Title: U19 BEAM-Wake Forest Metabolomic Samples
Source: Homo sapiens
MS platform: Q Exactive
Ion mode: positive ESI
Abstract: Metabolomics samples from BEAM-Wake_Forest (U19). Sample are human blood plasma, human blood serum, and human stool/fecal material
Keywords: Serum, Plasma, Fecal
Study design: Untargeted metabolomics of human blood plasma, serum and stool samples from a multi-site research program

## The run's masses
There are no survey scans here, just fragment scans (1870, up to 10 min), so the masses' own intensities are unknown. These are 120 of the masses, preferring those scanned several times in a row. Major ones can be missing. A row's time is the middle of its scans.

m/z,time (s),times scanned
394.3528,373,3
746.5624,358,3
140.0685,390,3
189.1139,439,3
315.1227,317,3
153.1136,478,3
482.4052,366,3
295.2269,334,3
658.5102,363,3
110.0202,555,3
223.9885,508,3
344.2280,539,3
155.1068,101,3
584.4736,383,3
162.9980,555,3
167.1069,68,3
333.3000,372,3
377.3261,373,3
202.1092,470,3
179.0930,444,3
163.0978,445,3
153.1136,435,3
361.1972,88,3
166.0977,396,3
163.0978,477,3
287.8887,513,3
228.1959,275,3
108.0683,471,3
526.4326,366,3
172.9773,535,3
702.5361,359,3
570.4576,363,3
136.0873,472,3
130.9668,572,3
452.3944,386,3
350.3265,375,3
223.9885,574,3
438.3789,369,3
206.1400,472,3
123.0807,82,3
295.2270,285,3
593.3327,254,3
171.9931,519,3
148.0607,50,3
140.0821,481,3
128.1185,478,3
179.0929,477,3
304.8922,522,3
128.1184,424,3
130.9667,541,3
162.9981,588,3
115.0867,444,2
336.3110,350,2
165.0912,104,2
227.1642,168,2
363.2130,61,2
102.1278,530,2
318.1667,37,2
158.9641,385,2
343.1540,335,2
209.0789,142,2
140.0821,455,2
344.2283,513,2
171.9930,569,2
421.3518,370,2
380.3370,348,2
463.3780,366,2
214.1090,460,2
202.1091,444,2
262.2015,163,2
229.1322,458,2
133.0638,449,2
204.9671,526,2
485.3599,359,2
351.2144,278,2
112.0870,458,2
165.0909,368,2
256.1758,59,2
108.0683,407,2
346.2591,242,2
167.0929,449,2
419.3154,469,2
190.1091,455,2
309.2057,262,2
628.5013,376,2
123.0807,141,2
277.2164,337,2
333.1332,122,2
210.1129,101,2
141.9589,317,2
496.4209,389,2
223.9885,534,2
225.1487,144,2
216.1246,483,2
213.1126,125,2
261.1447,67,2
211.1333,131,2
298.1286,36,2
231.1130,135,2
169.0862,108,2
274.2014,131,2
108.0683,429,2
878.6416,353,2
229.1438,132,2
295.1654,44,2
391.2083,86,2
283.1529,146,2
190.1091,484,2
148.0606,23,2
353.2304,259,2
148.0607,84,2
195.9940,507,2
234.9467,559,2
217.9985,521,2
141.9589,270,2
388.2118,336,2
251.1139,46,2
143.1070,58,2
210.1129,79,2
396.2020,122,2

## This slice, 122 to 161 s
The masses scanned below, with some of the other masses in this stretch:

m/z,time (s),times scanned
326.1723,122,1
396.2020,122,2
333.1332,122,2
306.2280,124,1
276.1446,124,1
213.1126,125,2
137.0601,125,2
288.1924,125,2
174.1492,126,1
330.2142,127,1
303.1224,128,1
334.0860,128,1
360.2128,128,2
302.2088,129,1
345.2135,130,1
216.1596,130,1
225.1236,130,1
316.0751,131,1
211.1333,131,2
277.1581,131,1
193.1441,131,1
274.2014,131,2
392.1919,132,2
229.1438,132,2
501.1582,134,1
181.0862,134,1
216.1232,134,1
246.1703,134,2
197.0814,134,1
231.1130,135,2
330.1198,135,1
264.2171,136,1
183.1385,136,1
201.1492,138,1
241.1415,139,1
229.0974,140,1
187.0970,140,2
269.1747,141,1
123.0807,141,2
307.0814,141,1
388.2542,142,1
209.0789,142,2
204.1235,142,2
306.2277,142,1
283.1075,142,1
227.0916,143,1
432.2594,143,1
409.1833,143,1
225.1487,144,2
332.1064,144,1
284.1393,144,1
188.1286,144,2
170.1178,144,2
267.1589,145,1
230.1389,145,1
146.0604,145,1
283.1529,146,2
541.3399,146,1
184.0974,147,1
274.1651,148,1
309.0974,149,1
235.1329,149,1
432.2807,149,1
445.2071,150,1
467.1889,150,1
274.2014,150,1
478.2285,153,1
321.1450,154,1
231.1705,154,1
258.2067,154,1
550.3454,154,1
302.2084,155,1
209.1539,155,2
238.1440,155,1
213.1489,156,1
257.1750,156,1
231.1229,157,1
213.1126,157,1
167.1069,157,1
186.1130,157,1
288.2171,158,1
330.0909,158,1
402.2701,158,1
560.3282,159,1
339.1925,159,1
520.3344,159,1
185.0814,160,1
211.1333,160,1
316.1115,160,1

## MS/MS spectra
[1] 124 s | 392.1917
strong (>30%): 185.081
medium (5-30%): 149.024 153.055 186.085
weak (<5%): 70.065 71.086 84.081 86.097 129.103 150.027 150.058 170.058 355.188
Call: Likely formula C17H26O9 ([M+NH4]+, ion C17H30NO9+). Estimated probability 0.82.
Annotated peaks: 149.024 C8H5O3+; 153.055 C8H9O3+; 185.081 C9H13O4+

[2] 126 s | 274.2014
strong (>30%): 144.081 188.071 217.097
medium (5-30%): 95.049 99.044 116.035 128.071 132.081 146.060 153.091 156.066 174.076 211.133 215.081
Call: Best ion formula, uncertain: C14H28NO4+. This scan alone may not settle the call. Estimated probability 0.81.
Annotated peaks: 95.049 C6H7O+; 99.044 C5H7O2+; 116.035 C4H6NO3+; 128.071 C6H10NO2+; 132.081 C9H10N+; 144.081 C10H10N+; 174.076 C7H12NO4+; 211.133 C12H19O3+

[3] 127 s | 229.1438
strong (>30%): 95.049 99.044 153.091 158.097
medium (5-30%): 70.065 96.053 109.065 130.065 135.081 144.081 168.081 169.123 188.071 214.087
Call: Mass differences fit C2H4O2 to 169.123. Small ions: 169.123 C10H17O2+, 158.097 C11H12N+, 153.091 C9H13O2+, 144.081 C10H10N+, 130.065 C9H8N+, 109.065 C7H9O+, 99.044 C5H7O2+, 95.049 C6H7O+, 70.065 C4H8N+. Often a marker: 70.065 (proline immonium); isomers are possible.

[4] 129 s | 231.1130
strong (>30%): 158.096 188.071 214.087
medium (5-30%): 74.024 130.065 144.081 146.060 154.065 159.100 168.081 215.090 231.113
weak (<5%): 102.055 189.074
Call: Putatively Tetrahydroharman-3-carboxylic acid (C13H14N2O2, [M+H]+): CC1NC(C(=O)O)Cc2c1[nH]c1ccccc21. (Harmala alkaloids).
Annotated peaks: 74.024 C2H4NO2+; 102.055 C4H8NO2+; 130.065 C9H8N+ indolylmethyl (quinolinium); 144.081 C10H10N+; 146.060 C9H8NO+; 154.065 C11H8N+; 158.096 C11H12N+; 168.081 C12H10N+; 188.071 C11H10NO2+; 214.087 C13H12NO2+; 231.113 precursor

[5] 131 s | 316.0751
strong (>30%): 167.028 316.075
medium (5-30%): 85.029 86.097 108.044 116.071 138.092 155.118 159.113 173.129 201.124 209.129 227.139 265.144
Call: Best ion formula, uncertain: C15H14N3O3S+.

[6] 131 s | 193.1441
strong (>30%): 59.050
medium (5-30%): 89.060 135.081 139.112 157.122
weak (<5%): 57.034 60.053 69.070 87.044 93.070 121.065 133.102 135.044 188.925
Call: Likely formula C9H20O4 ([M+H]+, ion C9H21O4+). Estimated probability 0.82.
Annotated peaks: 57.034 C3H5O+; 59.050 C3H7O+; 89.060 C4H9O2+; 139.112 C9H15O+; 157.122 C9H17O2+

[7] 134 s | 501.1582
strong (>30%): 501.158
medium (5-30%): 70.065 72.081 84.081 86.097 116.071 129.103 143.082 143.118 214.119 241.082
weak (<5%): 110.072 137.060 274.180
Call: Small ions: 143.118 C7H15N2O+, 143.082 C6H11N2O2+, 137.060 C8H9O2+, 129.103 C6H13N2O+, 116.071 C5H10NO2+, 110.072 C5H8N3+, 86.097 C5H12N+, 84.081 C5H10N+, 72.081 C4H10N+, 70.065 C4H8N+. Often a marker: 110.072 (histidine immonium), 86.097 (leucine or isoleucine immonium), 84.081 (lysine or pipecolate immonium); isomers are possible.

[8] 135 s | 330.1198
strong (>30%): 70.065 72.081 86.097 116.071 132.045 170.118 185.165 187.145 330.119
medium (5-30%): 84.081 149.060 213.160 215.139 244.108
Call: Small ions: 170.118 C9H16NO2+, 116.071 C5H10NO2+, 86.097 C5H12N+, 84.081 C5H10N+, 72.081 C4H10N+, 70.065 C4H8N+. Often a marker: 86.097 (leucine or isoleucine immonium), 84.081 (lysine or pipecolate immonium), 70.065 (proline immonium); isomers are possible.

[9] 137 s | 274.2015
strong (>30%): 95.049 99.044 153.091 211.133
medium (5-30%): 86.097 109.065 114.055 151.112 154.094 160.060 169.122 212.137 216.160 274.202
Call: Best ion formula, uncertain: C14H28NO4+. Estimated probability 0.69.
Annotated peaks: 95.049 C6H7O+; 99.044 C5H7O2+; 109.065 C7H9O+; 160.060 C6H10NO4+; 169.122 C10H17O2+; 211.133 C12H19O3+; 216.160 C11H22NO3+; 274.202 precursor

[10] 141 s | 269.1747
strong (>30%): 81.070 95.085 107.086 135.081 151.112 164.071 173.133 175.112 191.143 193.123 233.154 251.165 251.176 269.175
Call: Mass differences fit H2O to 251.165, 2 H2O to 233.154. Small ions: 151.112 C10H15O+, 135.081 C9H11O+, 107.086 C8H11+, 95.085 C7H11+, 81.070 C6H9+.

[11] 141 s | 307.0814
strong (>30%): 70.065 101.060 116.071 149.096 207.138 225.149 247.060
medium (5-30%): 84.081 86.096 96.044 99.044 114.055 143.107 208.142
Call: Mass differences fit C2H4O2 to 247.060. Small ions: 149.096 C10H13O+, 116.071 C5H10NO2+, 114.055 C5H8NO2+, 101.060 C5H9O2+, 99.044 C5H7O2+, 96.044 C5H6NO+, 86.096 C5H12N+, 84.081 C5H10N+, 70.065 C4H8N+. Often a marker: 86.096 (leucine or isoleucine immonium), 84.081 (lysine or pipecolate immonium), 70.065 (proline immonium); isomers are possible.

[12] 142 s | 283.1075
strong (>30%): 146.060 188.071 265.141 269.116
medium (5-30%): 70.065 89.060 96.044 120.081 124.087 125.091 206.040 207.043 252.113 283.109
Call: Best ion formula, uncertain: C16H15N2O3+. Estimated probability 0.57.
Annotated peaks: 70.065 C4H8N+; 96.044 C5H6NO+; 120.081 C8H10N+; 146.060 C9H8NO+; 188.071 C11H10NO2+; 283.109 precursor

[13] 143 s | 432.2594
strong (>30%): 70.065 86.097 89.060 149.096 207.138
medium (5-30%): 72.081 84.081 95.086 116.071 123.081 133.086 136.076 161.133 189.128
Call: Best ion formula, uncertain: C21H38NO8+. Estimated probability 0.81.
Annotated peaks: 89.060 C4H9O2+; 95.086 C7H11+; 123.081 C8H11O+; 133.086 C6H13O3+; 149.096 C10H13O+; 161.133 C12H17+; 189.128 C13H17O+; 207.138 C13H19O2+

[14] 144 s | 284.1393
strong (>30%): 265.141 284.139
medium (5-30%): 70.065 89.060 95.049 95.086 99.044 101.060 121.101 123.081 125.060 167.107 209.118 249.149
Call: Small ions: 167.107 C10H15O2+, 125.060 C7H9O2+, 123.081 C8H11O+, 121.101 C9H13+, 101.060 C5H9O2+, 99.044 C5H7O2+, 95.086 C7H11+, 95.049 C6H7O+, 89.060 C4H9O2+, 70.065 C4H8N+. Often a marker: 89.060 (polyethylene glycol unit), 70.065 (proline immonium); isomers are possible.

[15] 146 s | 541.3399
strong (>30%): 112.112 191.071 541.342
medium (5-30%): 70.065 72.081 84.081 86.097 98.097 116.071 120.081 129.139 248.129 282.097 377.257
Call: Likely formula C30H44N4O5 ([M+H]+, ion C30H45N4O5+). Estimated probability 0.72.
Annotated peaks: 70.065 C4H8N+; 72.081 C4H10N+; 84.081 C5H10N+; 86.097 C5H12N+; 98.097 C6H12N+; 112.112 C7H14N+; 116.071 C5H10NO2+; 120.081 C8H10N+; 129.139 C7H17N2+; 191.071 C11H11O3+; 248.129 C14H18NO3+; 377.257 C22H35NO4+•; 541.342 precursor

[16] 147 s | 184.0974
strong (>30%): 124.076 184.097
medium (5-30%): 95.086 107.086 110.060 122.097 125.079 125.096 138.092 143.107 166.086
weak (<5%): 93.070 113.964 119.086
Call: Likely formula C9H13NO3 ([M+H]+, ion C9H14NO3+). Estimated probability 0.89.
Candidates for C9H13NO3 [M+H]+, with the chance of each: 0.07 CC1(C)OC(=O)C2C(=O)NCCC21; 0.04 O=C(O)CC12CCCN1C(=O)CC2 (in silico); 0.89 something else
Annotated peaks: 93.070 C7H9+; 95.086 C7H11+; 107.086 C8H11+; 110.060 C6H8NO+; 122.097 C8H12N+; 124.076 C7H10NO+; 125.096 C8H13O+; 138.092 C8H12NO+; 166.086 C9H12NO2+; 184.097 precursor

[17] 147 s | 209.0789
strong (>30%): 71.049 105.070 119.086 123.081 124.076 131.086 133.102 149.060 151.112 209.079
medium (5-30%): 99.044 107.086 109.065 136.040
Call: Best ion formula, uncertain: C9H14NaO4+. This ion alone may not settle the call. Estimated probability 0.69.
Annotated peaks: 71.049 C4H7O+; 99.044 C5H7O2+; 105.070 C8H9+; 107.086 C8H11+; 109.065 C7H9O+; 123.081 C8H11O+; 149.060 C9H9O2+; 209.079 precursor

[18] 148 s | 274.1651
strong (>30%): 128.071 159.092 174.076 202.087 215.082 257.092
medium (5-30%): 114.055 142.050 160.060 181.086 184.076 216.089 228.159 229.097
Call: Best ion formula, uncertain: C13H24NO5+. This scan alone may not settle the call. Some main peaks are unassigned, so the spectrum may be mixed.

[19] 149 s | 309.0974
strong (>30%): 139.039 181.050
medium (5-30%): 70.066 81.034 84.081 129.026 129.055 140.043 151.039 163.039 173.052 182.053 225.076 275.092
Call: Best ion formula, uncertain: C15H17O7+. Estimated probability 0.88.
Annotated peaks: 81.034 C5H5O+; 129.055 C6H9O3+; 139.039 C7H7O3+; 151.039 C8H7O3+; 163.039 C9H7O3+; 181.050 C9H9O4+; 225.076 C11H13O5+

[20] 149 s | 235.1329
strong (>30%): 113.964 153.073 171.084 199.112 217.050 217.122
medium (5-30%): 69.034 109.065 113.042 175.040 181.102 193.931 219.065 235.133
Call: Mass differences fit H2O to 217.122, 2 H2O to 199.112, 3 H2O to 181.102. Small ions: 109.065 C7H9O+, 69.034 C4H5O+.

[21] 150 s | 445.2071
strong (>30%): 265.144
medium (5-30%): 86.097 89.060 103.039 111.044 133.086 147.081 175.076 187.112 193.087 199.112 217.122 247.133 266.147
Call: C21H32O10, [M+H]+: O1C(CO)C(O)C(O)C(O)C1OC1CC2(C)COC(C)(C1)C2(O)C=CC(C)=CC(=O)O or an isomer (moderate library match). Class: Prenol lipids.
Annotated peaks: 111.044 C6H7O2+; 147.081 C10H11O+; 175.076 C11H11O2+; 187.112 C13H15O+; 193.087 C11H13O3+; 199.112 C14H15O+; 217.122 C14H17O2+; 247.133 C15H19O3+; 265.144 C15H21O4+

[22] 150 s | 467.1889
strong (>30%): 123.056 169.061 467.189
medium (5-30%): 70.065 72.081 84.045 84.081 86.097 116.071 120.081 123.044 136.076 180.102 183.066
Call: Comes out with scan 21, and the two masses fit one molecule, C21H32O10, as [M+H]+ there and [M+Na]+ here. Without that clue: Tentative formulas, best first: C19H27N6O8+ 0.45. Small ions: 169.061 C7H9N2O3+, 136.076 C8H10NO+, 123.056 C6H7N2O+, 123.044 C7H7O2+, 120.081 C8H10N+, 116.071 C5H10NO2+, 86.097 C5H12N+, 84.081 C5H10N+, 84.045 C4H6NO+, 72.081 C4H10N+, 70.065 C4H8N+. Often a marker: 84.081 (lysine or pipecolate immonium), 70.065 (proline immonium); isomers are possible.

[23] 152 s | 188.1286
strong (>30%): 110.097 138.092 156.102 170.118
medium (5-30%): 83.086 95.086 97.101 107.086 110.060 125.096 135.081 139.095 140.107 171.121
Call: Likely formula C9H17NO3 ([M+H]+, ion C9H18NO3+). Estimated probability 0.98.
Annotated peaks: 83.086 C6H11+; 95.086 C7H11+; 97.101 C7H13+; 107.086 C8H11+; 110.060 C6H8NO+; 110.097 C7H12N+; 125.096 C8H13O+; 135.081 C9H11O+; 138.092 C8H12NO+; 140.107 C8H14NO+; 156.102 C8H14NO2+; 170.118 C9H16NO2+

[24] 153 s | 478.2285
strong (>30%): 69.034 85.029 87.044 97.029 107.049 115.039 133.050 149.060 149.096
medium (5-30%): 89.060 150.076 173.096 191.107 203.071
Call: The ion is C21H36NO11+. Estimated probability 1.00. Class: Fatty Acyls.
Annotated peaks: 69.034 C4H5O+; 85.029 C4H5O2+; 87.044 C4H7O2+; 89.060 C4H9O2+; 97.029 C5H5O2+; 107.049 C7H7O+; 115.039 C5H7O3+; 133.050 C5H9O4+; 149.060 C9H9O2+; 149.096 C10H13O+; 150.076 C5H12NO4+; 173.096 C12H13O+; 191.107 C12H15O2+; 203.071 C12H11O3+

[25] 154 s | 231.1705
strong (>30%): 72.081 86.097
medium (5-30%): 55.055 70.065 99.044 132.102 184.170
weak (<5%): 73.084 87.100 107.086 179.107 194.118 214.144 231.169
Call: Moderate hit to ValylIsoleucine, CCC(C)C(NC(=O)C(N)C(C)C)C(=O)O; C11H22N2O3 as [M+H]+. The formula is firmer than the structure. Belongs to Organic acids and derivatives / Carboxylic acids and derivatives.
Annotated peaks: 55.055 C4H7+; 70.065 C4H8N+; 72.081 C4H10N+; 86.097 C5H12N+; 132.102 C6H14NO2+; 231.169 precursor

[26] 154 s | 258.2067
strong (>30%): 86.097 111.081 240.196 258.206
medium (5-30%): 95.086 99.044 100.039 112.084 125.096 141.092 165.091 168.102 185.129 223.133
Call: Best ion formula, uncertain: C14H28NO3+. Estimated probability 0.77.
Annotated peaks: 86.097 C5H12N+; 95.086 C7H11+; 99.044 C5H7O2+; 100.039 C4H6NO2+; 111.081 C7H11O+; 125.096 C8H13O+; 141.092 C8H13O2+; 240.196 C14H26NO2+; 258.206 precursor

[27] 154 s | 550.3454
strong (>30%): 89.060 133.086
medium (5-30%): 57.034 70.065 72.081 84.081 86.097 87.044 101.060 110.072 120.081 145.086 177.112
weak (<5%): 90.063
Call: Best ion formula, uncertain: C23H52NO13+. Estimated probability 0.68.
Candidates for C23H48O13 [M+NH4]+, with the chance of each: 0.05 OCCOCCOCCOCCOCCOCC(O)COCCOCCOCCOCCOCCO (in silico); 0.04 OCCOCCOCCOCCOCCOCCOCCOCCOCCOCCOCC(O)CO (in silico); 0.03 OCCOCCOCCOCCOCCOCCOCC(O)COCCOCCOCCOCCO (in silico); 0.88 something else
Annotated peaks: 57.034 C3H5O+; 87.044 C4H7O2+; 89.060 C4H9O2+; 101.060 C5H9O2+; 133.086 C6H13O3+; 145.086 C7H13O3+; 177.112 C8H17O4+

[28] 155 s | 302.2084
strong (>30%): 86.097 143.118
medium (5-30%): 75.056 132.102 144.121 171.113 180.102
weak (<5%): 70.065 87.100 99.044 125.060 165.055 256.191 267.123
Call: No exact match. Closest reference: ValylIsoleucine, CCC(C)C(NC(=O)C(N)C(C)C)C(=O)O ([M+H]+ 231.1703), shifted by +71.0371 (+C3H5NO). That gives C14H27N3O4 ([M+H]+). The scaffold is a hypothesis.
Annotated peaks: 70.065 C4H8N+; 86.097 C5H12N+; 132.102 C6H14NO2+; 143.118 C7H15N2O+

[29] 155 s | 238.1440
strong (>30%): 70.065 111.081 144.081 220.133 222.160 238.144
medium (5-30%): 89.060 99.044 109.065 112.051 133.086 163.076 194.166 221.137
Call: The ion is C13H20NO3+. Estimated probability 0.98.
Annotated peaks: 70.065 C4H8N+; 99.044 C5H7O2+; 109.065 C7H9O+; 111.081 C7H11O+; 144.081 C10H10N+; 163.076 C10H11O2+; 220.133 C13H18NO2+; 238.144 precursor

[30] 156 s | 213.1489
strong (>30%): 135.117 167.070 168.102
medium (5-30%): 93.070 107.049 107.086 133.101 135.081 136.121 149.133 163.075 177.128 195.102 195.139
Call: Likely formula C12H20O3 ([M+H]+, ion C12H21O3+). Estimated probability 0.95.
Annotated peaks: 93.070 C7H9+; 107.049 C7H7O+; 107.086 C8H11+; 133.101 C10H13+; 135.081 C9H11O+; 135.117 C10H15+; 149.133 C11H17+; 177.128 C12H17O+; 195.139 C12H19O2+

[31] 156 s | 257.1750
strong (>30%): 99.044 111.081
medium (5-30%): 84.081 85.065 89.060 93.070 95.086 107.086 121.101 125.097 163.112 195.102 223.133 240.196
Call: Small ions: 125.097 C8H13O+, 121.101 C9H13+, 111.081 C7H11O+, 107.086 C8H11+, 99.044 C5H7O2+, 95.086 C7H11+, 93.070 C7H9+, 89.060 C4H9O2+, 85.065 C5H9O+, 84.081 C5H10N+. Often a marker: 89.060 (polyethylene glycol unit), 84.081 (lysine or pipecolate immonium); isomers are possible.

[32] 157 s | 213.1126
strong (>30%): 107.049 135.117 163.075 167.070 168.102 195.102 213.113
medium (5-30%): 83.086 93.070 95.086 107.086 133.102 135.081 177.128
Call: Likely formula C11H16O4 ([M+H]+, ion C11H17O4+). Estimated probability 0.89.
Candidates for C11H16O4 [M+H]+, with the chance of each: 0.15 4-(3-hydroxypropyl)-2,6-dimethoxyphenol, COc1cc(CCCO)cc(OC)c1O; 0.85 something else
Annotated peaks: 83.086 C6H11+; 93.070 C7H9+; 95.086 C7H11+; 107.049 C7H7O+; 107.086 C8H11+; 133.102 C10H13+; 135.081 C9H11O+; 135.117 C10H15+; 163.075 C10H11O2+; 167.070 C9H11O3+; 195.102 C11H15O3+; 213.113 precursor

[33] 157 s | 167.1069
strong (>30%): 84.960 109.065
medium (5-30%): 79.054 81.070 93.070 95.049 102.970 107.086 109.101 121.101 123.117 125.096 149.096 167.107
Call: The ion is C10H15O2+. Estimated probability 0.99.
Annotated peaks: 79.054 C6H7+; 81.070 C6H9+; 93.070 C7H9+; 95.049 C6H7O+; 107.086 C8H11+; 109.065 C7H9O+; 109.101 C8H13+; 121.101 C9H13+; 123.117 C9H15+; 125.096 C8H13O+; 149.096 C10H13O+; 167.107 precursor

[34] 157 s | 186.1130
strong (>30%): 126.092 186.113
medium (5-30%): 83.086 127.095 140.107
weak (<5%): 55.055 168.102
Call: The ion is C9H16NO3+. Estimated probability 0.99.
Annotated peaks: 55.055 C4H7+; 83.086 C6H11+; 126.092 C7H12NO+; 140.107 C8H14NO+; 186.113 precursor

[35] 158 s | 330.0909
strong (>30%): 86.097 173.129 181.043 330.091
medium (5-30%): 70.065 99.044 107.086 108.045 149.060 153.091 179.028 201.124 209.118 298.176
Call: Best ion formula, uncertain: C16H16N3O3S+. This ion alone may not settle the call.

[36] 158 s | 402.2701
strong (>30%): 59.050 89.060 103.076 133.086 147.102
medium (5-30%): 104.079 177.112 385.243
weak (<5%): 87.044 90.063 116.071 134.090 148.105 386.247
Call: Likely COCCOCCOCCOCCOCCOCCOCCOCCO (C17H36O9, [M+NH4]+). Estimated probability 0.76. Class: Organooxygen compounds.
Candidates for C17H36O9 [M+NH4]+, with the chance of each: 0.76 COCCOCCOCCOCCOCCOCCOCCOCCO; 0.24 something else
Annotated peaks: 59.050 C3H7O+; 89.060 C4H9O2+; 103.076 C5H11O2+ from *CCOCCOC; 133.086 C6H13O3+; 147.102 C7H15O3+ from *CCOCCOCCOC; 177.112 C8H17O4+; 385.243 C17H37O9+

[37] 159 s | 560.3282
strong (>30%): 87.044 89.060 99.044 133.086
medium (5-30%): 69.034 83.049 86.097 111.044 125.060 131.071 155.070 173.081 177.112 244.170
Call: Likely formula C24H46O13 ([M+NH4]+, ion C24H50NO13+). Estimated probability 0.98.
Annotated peaks: 69.034 C4H5O+; 83.049 C5H7O+; 87.044 C4H7O2+; 89.060 C4H9O2+; 99.044 C5H7O2+; 111.044 C6H7O2+; 125.060 C7H9O2+; 131.071 C6H11O3+; 133.086 C6H13O3+; 155.070 C8H11O3+; 173.081 C8H13O4+; 177.112 C8H17O4+; 244.170 C16H22NO+

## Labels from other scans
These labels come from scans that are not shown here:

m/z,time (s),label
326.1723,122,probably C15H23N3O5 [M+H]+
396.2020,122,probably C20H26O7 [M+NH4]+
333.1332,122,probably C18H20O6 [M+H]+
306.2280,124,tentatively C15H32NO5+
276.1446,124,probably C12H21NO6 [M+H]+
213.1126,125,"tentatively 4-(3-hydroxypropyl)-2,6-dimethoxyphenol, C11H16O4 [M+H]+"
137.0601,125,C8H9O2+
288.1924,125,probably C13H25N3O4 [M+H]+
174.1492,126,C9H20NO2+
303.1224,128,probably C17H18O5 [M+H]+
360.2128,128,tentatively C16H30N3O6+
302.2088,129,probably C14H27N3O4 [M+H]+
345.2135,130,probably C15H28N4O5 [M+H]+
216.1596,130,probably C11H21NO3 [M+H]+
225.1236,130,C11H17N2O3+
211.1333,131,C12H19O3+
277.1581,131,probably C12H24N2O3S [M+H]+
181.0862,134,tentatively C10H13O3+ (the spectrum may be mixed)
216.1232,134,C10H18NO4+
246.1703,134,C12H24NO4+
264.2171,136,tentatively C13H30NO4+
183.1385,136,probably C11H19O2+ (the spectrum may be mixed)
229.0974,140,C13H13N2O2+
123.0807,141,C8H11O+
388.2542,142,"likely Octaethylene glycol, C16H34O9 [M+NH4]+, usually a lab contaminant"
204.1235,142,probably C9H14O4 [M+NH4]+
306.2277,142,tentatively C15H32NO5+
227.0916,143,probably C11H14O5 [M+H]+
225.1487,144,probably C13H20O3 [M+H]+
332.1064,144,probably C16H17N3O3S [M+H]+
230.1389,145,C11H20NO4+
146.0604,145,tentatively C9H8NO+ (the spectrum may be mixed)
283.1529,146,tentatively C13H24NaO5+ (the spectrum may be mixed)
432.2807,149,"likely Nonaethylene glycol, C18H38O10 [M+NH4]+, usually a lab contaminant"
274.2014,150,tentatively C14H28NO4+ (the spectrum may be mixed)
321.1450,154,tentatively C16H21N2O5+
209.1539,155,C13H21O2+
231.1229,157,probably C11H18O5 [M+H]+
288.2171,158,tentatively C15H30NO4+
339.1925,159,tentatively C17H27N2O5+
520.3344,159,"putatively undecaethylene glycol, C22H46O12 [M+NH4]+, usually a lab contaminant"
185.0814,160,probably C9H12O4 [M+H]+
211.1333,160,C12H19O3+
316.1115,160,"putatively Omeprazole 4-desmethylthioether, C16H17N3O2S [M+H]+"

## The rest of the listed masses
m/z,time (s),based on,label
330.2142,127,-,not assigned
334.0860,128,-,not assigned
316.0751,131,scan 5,tentatively C15H14N3O3S+
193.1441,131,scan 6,probably C9H20O4 [M+H]+
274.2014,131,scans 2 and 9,tentatively C14H28NO4+
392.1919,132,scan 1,probably C17H26O9 [M+NH4]+
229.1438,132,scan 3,not assigned
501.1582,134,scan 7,not assigned
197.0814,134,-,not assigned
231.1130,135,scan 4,"putatively Tetrahydroharman-3-carboxylic acid, C13H14N2O2 [M+H]+"
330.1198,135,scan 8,not assigned
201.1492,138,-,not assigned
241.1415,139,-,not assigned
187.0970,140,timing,probably [M+H]+ of the molecule that gives 204.1235 (C9H14O4)
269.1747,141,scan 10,not assigned
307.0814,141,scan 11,not assigned
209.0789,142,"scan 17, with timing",probably [M+Na]+ of the molecule that gives 204.1235 (C9H14O4)
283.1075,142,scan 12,tentatively C16H15N2O3+
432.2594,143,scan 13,tentatively C21H38NO8+
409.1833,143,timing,"probably [M+K]+ of the molecule that gives 388.2542 (likely Octaethylene glycol), usually a lab contaminant"
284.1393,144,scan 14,not assigned
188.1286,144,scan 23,probably C9H17NO3 [M+H]+
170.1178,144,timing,probably [M+H-H2O]+ of the molecule that gives 188.1286 (C9H17NO3)
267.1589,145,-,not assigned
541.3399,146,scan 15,probably C30H44N4O5 [M+H]+
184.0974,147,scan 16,probably C9H13NO3 [M+H]+
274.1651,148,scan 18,tentatively C13H24NO5+ (the spectrum may be mixed)
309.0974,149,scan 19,tentatively C15H17O7+
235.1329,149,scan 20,not assigned
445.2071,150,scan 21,"tentatively CC(C=CC1(O)C2(C)COC1(C)CC(OC1OC(CO)C(O)C(O)C1O)C2)=CC(=O)O or an isomer, C21H32O10 [M+H]+"
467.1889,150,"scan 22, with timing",probably [M+Na]+ of the molecule that gives 445.2071 (C21H32O10)
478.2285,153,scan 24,C21H36NO11+
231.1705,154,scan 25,"tentatively ValylIsoleucine or an isomer, C11H22N2O3 [M+H]+"
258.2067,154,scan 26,tentatively C14H28NO3+
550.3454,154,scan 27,tentatively C23H52NO13+
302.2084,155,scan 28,probably C14H27N3O4 [M+H]+
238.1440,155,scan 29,C13H20NO3+
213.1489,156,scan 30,probably C12H20O3 [M+H]+
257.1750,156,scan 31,not assigned
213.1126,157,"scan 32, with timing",probably [M+H-H2O]+ of the molecule that gives 231.1229 (C11H18O5)
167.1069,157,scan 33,C10H15O2+
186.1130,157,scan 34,C9H16NO3+
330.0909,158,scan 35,tentatively C16H16N3O3S+
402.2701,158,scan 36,"likely COCCOCCOCCOCCOCCOCCOCCOCCO, C17H36O9 [M+NH4]+, usually a lab contaminant"
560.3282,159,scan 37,"probably C24H46O13 [M+NH4]+, in a PEG-type series, so probably a contaminant"

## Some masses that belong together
- At 142 s, 2 masses probably come from one molecule, likely Octaethylene glycol (C16H34O9), usually a lab contaminant: 388.2542 [M+NH4]+ and 409.1833 [M+K]+.
- At 142 s, 3 masses probably come from one molecule, C9H14O4: 204.1235 [M+NH4]+, 187.0970 [M+H]+ and 209.0789 [M+Na]+.
- At 144 s, 2 masses probably come from one molecule, C9H17NO3: 188.1286 [M+H]+ and 170.1178 [M+H-H2O]+.
- At 150 s, 2 masses probably come from one molecule, tentatively CC(C=CC1(O)C2(C)COC1(C)CC(OC1OC(CO)C(O)C(O)C1O)C2)=CC(=O)O or an isomer (C21H32O10): 445.2071 [M+H]+ and 467.1889 [M+Na]+.
- At 157 s, 2 masses probably come from one molecule, C11H18O5: 231.1229 [M+H]+ and 213.1126 [M+H-H2O]+.